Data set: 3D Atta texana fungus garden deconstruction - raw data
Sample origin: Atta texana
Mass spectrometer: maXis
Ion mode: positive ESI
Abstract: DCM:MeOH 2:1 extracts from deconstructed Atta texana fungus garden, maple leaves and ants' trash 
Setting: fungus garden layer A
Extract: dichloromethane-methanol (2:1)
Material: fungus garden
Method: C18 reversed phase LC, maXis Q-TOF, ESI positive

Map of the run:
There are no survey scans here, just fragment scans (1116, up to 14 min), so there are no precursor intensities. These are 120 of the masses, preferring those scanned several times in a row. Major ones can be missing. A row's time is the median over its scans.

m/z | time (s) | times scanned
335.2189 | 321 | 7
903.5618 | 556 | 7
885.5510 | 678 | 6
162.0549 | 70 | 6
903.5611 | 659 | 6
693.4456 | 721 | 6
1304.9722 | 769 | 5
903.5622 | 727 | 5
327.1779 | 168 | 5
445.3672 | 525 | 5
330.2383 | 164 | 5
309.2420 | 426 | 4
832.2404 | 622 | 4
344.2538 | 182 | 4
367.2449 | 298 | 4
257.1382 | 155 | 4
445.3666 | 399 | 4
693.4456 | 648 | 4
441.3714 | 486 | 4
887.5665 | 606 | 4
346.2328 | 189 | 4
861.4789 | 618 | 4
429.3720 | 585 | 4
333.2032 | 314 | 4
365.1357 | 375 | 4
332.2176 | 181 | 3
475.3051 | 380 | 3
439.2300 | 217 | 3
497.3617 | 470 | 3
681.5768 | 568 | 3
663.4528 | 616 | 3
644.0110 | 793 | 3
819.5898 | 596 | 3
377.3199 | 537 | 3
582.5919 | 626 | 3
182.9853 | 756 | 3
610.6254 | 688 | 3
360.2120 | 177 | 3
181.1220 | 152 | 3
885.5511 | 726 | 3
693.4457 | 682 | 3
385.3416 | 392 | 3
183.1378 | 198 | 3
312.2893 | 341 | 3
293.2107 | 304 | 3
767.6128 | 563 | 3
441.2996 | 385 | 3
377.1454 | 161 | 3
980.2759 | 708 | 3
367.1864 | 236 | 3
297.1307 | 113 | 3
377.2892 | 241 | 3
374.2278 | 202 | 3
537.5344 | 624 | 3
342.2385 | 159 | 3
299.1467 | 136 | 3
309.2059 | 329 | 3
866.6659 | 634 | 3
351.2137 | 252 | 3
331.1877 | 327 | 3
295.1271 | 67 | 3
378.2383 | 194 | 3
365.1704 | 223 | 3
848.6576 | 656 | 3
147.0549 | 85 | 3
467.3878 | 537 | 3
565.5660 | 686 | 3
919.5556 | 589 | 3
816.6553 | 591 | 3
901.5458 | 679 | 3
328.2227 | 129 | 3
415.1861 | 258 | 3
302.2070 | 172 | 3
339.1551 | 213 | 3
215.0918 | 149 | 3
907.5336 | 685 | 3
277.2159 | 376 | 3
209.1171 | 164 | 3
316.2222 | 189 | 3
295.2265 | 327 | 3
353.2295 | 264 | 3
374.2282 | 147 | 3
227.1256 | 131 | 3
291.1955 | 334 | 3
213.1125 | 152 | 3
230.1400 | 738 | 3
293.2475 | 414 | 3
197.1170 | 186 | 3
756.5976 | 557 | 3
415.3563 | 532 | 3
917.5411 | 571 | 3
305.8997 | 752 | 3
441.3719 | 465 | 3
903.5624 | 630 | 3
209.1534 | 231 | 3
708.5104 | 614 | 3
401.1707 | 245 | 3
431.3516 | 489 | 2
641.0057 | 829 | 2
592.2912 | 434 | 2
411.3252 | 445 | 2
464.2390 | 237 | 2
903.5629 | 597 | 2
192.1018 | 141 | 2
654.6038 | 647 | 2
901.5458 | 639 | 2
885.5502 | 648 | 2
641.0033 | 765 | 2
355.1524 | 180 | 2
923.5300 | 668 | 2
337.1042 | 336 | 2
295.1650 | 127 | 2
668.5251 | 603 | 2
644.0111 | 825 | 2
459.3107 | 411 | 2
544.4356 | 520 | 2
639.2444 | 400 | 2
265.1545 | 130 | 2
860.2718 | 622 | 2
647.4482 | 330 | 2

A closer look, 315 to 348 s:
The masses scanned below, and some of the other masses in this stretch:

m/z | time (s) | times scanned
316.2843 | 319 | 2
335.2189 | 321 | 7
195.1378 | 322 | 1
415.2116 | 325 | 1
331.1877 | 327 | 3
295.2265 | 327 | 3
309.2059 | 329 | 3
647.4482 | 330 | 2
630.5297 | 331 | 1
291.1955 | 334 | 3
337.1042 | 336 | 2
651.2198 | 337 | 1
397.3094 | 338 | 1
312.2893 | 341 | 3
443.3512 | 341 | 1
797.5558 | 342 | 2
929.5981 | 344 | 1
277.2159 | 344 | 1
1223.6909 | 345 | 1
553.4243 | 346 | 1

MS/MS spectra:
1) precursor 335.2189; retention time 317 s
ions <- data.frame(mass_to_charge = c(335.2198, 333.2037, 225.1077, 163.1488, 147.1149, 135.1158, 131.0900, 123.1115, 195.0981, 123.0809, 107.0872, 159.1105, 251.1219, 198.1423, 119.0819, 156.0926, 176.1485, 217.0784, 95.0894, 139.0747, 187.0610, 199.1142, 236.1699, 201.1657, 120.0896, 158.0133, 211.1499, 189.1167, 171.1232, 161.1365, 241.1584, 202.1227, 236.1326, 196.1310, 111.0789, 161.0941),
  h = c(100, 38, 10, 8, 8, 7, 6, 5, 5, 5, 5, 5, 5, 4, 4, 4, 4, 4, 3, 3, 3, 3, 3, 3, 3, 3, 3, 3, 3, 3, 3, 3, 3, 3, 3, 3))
C18H32NaO4+; most likely C18H32O4 as [M+Na]+. No structure assigned.

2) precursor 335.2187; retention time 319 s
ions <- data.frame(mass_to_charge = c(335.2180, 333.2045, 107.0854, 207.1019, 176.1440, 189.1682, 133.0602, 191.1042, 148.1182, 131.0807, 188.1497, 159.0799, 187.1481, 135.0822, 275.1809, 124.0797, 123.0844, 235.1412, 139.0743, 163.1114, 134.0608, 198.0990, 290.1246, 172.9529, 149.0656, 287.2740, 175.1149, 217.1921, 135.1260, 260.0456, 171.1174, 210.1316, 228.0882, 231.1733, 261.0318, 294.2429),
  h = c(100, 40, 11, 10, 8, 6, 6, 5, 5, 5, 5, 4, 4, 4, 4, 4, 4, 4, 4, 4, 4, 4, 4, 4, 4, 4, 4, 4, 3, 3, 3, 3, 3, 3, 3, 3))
Best ion formula, uncertain: C18H32NaO4+.

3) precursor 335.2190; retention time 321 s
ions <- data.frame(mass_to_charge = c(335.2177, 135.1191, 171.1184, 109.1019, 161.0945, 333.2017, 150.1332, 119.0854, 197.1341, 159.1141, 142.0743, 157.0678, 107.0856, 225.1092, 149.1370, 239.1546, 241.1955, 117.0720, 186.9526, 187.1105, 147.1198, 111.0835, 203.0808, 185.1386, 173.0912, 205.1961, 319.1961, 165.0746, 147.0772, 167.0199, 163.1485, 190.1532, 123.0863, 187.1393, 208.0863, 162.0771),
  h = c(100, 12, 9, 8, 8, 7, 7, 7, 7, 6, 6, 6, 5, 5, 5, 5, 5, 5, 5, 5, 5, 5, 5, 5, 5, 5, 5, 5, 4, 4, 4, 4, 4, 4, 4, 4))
Best ion formula, uncertain: C18H32NaO4+.

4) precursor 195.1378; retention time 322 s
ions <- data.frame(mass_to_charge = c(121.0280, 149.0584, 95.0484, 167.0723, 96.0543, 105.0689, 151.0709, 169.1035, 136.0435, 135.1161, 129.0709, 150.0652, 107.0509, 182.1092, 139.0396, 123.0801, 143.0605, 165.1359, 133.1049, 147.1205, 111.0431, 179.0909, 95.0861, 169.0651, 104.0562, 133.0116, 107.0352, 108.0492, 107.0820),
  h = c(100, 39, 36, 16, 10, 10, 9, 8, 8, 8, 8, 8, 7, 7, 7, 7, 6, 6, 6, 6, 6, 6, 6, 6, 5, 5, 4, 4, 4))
C12H19O2+; most likely C12H18O2 as [M+H]+. No structure assigned. Some main peaks are unassigned, so the spectrum may be mixed.

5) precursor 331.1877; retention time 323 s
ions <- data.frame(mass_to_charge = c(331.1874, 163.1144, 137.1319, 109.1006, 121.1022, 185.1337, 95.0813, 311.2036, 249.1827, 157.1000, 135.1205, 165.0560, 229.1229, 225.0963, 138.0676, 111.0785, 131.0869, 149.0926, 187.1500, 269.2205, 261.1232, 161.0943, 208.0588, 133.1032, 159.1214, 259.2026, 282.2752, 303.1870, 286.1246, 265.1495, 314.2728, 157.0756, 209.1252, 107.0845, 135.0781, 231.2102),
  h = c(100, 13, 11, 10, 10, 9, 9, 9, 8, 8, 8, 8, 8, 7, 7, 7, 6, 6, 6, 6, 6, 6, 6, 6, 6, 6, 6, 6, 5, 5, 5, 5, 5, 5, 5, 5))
Best ion formula, uncertain: C18H28NaO4+.

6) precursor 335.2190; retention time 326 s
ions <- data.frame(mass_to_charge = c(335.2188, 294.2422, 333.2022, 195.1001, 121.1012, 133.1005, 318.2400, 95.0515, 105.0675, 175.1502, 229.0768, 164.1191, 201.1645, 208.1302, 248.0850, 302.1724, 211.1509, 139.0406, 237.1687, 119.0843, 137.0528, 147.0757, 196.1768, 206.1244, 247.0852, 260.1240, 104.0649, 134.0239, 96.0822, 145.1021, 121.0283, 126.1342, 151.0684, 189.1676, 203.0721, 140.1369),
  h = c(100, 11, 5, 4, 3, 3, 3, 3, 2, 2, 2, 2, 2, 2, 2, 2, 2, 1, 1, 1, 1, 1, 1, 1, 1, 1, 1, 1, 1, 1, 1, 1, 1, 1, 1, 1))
Best ion formula, uncertain: C18H32NaO4+.

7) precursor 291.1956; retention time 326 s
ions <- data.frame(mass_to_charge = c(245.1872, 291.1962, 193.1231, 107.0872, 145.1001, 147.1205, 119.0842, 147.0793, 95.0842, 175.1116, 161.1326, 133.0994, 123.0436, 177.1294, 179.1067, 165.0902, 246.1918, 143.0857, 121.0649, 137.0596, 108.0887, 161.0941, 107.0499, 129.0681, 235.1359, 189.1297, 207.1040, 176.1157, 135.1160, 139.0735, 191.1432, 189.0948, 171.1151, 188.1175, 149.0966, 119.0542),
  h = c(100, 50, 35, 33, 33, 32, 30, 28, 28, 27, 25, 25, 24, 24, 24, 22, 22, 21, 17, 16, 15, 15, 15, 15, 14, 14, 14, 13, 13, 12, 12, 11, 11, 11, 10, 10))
Ion formula C18H27O3+; adduct and structure open. This scan alone may not settle the call.

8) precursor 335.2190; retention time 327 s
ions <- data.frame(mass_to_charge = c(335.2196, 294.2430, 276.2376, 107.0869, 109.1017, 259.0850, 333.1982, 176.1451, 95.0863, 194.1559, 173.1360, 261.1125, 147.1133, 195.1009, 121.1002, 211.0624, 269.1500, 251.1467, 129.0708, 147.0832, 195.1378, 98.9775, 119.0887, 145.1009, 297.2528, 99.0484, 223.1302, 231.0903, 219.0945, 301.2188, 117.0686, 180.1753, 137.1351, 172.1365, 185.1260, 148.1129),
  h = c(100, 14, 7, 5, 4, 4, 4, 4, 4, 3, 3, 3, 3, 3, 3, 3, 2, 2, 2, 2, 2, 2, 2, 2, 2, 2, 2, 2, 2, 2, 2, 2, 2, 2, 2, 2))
Best ion formula, uncertain: C18H32NaO4+. This scan alone may not settle the call.

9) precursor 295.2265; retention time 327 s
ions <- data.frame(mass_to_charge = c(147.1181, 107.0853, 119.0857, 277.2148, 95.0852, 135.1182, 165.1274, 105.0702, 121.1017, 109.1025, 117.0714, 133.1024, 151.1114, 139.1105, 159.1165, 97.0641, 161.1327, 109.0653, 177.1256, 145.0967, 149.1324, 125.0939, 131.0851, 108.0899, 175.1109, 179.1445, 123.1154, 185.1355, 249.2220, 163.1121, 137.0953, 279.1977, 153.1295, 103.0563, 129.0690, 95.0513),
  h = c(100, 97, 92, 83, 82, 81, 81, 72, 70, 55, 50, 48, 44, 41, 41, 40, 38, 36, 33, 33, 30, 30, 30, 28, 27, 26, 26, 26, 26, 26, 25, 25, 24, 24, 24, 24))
Ion formula C18H31O3+; adduct and structure open.
Assigned peaks: m/z 277.2148 C18H29O2+ loss of H2O; m/z 249.2220 C17H29O+ loss of CH2O2; m/z 165.1274 C11H17O+ loss of C7H14O2; m/z 163.1121 C11H15O+ loss of C7H16O2; m/z 161.1327 C12H17+ loss of C6H14O3; m/z 159.1165 C12H15+; m/z 151.1114 C10H15O+ loss of C8H16O2; m/z 149.1324 C11H17+ loss of C7H14O3; m/z 137.0953 C9H13O+ loss of C9H18O2; m/z 131.0851 C10H11+; m/z 129.0690 C10H9+; m/z 119.0857 C9H11+ loss of C9H20O3; m/z 109.0653 C7H9O+ loss of C11H22O2; m/z 107.0853 C8H11+ loss of C10H20O3; m/z 105.0702 C8H9+ loss of C10H22O3; m/z 97.0641 C6H9O+ loss of C12H22O2; m/z 95.0852 C7H11+

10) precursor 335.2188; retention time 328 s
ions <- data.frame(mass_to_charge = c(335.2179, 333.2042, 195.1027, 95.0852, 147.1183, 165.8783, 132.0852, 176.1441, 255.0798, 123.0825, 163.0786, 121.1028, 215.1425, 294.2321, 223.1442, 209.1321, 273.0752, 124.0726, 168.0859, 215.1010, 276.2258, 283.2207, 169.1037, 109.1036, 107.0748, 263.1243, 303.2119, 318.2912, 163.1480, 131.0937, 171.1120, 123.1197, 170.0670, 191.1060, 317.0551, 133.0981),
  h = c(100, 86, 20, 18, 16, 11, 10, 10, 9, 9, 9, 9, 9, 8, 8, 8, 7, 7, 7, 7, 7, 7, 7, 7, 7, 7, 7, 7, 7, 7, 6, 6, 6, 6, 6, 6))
C18H32NaO4+; most likely C18H32O4 as [M+Na]+. No structure assigned.

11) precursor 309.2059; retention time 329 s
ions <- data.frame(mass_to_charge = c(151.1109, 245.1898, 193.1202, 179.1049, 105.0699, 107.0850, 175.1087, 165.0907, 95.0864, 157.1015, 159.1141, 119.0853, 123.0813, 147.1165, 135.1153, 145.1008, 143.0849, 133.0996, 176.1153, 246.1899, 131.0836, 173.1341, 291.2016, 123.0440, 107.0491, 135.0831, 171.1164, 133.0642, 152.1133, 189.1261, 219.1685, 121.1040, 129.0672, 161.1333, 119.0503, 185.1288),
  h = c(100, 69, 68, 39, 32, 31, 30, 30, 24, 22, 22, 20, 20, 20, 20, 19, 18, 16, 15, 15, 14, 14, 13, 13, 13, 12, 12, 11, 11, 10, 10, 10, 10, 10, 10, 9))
Ion formula C18H29O4+; adduct and structure open.
Assigned peaks: m/z 245.1898 C17H25O+ loss of CH2O2 + H2O; m/z 165.0907 C10H13O2+ loss of C8H16O2; m/z 161.1333 C12H17+ loss of C6H12O4; m/z 157.1015 C12H13+; m/z 151.1109 C10H15O+ loss of C8H14O3; m/z 147.1165 C11H15+ loss of C7H14O4; m/z 143.0849 C11H11+; m/z 133.0642 C9H9O+ loss of C9H20O3; m/z 123.0813 C8H11O+ loss of C10H18O3; m/z 123.0440 C7H7O2+ loss of C11H22O2; m/z 119.0853 C9H11+ loss of C9H18O4; m/z 107.0850 C8H11+; m/z 107.0491 C7H7O+; m/z 105.0699 C8H9+; m/z 95.0864 C7H11+

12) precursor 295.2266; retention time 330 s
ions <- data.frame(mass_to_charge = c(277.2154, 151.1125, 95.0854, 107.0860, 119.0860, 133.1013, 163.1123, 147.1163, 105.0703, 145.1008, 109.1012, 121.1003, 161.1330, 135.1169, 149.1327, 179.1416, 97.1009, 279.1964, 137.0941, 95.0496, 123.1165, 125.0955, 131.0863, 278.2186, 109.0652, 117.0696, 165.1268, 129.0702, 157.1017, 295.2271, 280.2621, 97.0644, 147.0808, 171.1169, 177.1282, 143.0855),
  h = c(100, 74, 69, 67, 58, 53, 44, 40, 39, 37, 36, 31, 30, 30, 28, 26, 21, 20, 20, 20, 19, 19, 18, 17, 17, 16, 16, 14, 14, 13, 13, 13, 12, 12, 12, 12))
C18H31O3+; most likely C18H30O3 as [M+H]+. No structure assigned.
Assigned peaks: m/z 295.2271 C18H31O3+ (precursor); m/z 279.1964 C17H27O3+ loss of CH4; m/z 277.2154 C18H29O2+ loss of H2O; m/z 177.1282 C12H17O+ loss of C6H14O2; m/z 165.1268 C11H17O+ loss of C7H14O2; m/z 163.1123 C11H15O+ loss of C7H16O2; m/z 161.1330 C12H17+ loss of C6H14O3; m/z 157.1017 C12H13+; m/z 151.1125 C10H15O+ loss of C8H16O2; m/z 149.1327 C11H17+ loss of C7H14O3; m/z 147.1163 C11H15+ loss of C7H16O3; m/z 147.0808 C10H11O+; m/z 143.0855 C11H11+; m/z 135.1169 C10H15+ loss of C8H16O3; m/z 131.0863 C10H11+; m/z 129.0702 C10H9+; m/z 125.0955 C8H13O+ loss of C10H18O2; m/z 123.1165 C9H15+ loss of C9H16O3; m/z 119.0860 C9H11+ loss of C9H20O3; m/z 117.0696 C9H9+; m/z 109.1012 C8H13+ loss of C10H18O3; m/z 109.0652 C7H9O+ loss of C11H22O2; m/z 107.0860 C8H11+ loss of C10H20O3; m/z 105.0703 C8H9+ loss of C10H22O3; m/z 97.1009 C7H13+ loss of C11H18O3; m/z 97.0644 C6H9O+ loss of C12H22O2; m/z 95.0854 C7H11+; m/z 95.0496 C6H7O+

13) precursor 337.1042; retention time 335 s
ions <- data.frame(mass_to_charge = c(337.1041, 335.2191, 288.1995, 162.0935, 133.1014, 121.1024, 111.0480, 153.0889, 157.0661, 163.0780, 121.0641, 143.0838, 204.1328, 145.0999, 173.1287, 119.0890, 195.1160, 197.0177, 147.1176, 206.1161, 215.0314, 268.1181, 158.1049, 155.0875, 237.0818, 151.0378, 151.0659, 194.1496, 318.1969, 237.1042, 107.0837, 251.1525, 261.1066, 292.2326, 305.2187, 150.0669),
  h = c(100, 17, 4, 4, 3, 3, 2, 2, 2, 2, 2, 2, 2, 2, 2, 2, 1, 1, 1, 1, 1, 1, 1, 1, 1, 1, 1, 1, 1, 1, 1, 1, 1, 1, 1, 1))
Best ion formula, uncertain: C18H18NaO5+. This scan alone may not settle the call.

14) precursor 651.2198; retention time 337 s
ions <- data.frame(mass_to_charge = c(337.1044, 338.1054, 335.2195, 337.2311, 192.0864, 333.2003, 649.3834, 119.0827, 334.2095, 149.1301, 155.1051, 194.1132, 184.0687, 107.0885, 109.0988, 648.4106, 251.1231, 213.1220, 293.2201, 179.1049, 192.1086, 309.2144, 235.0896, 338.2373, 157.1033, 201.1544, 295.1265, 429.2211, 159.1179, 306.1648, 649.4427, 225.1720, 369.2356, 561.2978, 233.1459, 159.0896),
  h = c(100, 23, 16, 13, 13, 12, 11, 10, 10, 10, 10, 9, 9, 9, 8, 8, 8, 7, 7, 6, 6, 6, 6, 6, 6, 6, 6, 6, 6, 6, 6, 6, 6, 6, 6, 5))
[2M+Na]+ of C18H18O5, probably Diethylene glycol dibenzoate, O=C(OCCOCCOC(=O)c1ccccc1)c1ccccc1. This ion alone may not settle the call.
Assigned peaks: m/z 429.2211 C32H29O+; m/z 337.1044 C18H18NaO5+; m/z 179.1049 C9H16NaO2+

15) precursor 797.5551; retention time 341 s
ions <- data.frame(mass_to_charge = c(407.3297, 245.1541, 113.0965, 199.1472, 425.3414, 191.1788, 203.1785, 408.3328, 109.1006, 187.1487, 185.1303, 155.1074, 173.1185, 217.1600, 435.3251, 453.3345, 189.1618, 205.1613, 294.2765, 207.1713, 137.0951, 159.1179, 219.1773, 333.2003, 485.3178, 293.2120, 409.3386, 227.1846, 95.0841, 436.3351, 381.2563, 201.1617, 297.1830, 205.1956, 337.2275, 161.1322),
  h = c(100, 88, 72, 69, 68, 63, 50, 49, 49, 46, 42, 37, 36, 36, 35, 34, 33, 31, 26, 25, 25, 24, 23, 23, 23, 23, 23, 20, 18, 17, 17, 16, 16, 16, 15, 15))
Fragments with one fitting formula: 161.1322 C12H17+, 155.1074 C9H15O2+, 113.0965 C7H13O+, 109.1006 C8H13+.

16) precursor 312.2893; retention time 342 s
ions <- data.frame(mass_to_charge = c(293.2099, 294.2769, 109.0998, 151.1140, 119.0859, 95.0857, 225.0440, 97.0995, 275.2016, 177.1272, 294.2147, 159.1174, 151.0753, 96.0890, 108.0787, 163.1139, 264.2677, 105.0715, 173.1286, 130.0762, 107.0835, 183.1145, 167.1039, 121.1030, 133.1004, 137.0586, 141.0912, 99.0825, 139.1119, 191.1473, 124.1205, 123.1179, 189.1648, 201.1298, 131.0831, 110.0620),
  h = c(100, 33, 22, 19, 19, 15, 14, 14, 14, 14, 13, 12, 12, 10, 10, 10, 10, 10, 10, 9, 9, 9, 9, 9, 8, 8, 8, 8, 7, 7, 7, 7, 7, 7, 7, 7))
Best ion formula, uncertain: C19H38NO2+. Some main peaks are unassigned, so the spectrum may be mixed.

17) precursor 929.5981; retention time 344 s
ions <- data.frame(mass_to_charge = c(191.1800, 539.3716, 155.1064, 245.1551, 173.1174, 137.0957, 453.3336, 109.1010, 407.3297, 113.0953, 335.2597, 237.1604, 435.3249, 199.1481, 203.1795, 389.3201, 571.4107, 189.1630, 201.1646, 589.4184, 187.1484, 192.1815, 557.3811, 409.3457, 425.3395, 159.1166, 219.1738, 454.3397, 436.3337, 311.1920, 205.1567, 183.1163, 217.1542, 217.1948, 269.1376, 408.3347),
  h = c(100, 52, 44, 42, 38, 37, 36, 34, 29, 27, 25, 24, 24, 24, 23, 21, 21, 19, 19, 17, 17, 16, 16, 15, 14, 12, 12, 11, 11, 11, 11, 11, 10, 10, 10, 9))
Fragments with one fitting formula: 173.1174 C9H17O3+, 159.1166 C12H15+, 109.1010 C8H13+.

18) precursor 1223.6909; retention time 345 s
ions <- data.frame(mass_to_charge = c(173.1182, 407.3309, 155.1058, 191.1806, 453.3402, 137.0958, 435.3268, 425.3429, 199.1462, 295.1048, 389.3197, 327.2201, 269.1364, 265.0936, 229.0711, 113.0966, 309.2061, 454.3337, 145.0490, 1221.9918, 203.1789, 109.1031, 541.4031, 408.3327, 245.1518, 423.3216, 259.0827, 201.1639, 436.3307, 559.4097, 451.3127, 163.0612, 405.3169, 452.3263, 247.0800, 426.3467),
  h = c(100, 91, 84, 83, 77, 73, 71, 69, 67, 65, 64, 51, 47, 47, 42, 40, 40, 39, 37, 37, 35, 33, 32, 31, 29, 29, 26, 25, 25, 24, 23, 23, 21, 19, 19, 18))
Fragments with one fitting formula: 113.0966 C7H13O+.

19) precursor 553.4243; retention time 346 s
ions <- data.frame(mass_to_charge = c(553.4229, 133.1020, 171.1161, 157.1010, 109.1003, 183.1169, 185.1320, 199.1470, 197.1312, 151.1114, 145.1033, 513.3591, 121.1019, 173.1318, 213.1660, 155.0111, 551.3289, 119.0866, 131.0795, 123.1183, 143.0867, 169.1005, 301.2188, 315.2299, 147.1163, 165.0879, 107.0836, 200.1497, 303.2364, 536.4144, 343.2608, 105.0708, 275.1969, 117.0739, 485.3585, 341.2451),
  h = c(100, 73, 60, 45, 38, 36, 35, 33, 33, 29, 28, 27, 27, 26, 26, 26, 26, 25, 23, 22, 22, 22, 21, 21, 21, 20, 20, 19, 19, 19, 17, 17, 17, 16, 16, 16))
Best ion formula, uncertain: C36H57O4+.

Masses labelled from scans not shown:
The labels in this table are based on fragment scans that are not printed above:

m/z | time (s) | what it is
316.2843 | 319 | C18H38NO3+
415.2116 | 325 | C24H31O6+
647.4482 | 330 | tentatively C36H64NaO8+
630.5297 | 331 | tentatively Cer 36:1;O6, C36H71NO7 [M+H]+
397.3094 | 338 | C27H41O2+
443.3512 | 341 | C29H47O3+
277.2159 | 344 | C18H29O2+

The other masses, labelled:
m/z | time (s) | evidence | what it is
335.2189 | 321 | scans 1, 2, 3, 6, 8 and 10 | probably C18H32O4 [M+Na]+
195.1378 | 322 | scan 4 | probably C12H18O2 [M+H]+ (the spectrum may be mixed)
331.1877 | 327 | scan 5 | tentatively C18H28NaO4+
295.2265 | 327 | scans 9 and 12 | probably C18H30O3 [M+H]+
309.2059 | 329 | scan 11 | C18H29O4+
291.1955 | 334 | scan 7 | probably C18H27O3+
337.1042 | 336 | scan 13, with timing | probably [M+Na]+ of the molecule that gives 651.2198 (likely Diethylene glycol dibenzoate), usually a lab contaminant
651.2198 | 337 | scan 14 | likely Diethylene glycol dibenzoate, C18H18O5 [2M+Na]+, usually a lab contaminant
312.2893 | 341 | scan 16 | tentatively C19H38NO2+ (the spectrum may be mixed)
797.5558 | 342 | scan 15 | unassigned
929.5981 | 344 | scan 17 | unassigned
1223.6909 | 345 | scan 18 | unassigned
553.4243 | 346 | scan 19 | tentatively C36H57O4+

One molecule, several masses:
- At 337 s, 2 masses probably come from one molecule, likely Diethylene glycol dibenzoate (C18H18O5), usually a lab contaminant: 651.2198 [2M+Na]+ and 337.1042 [M+Na]+.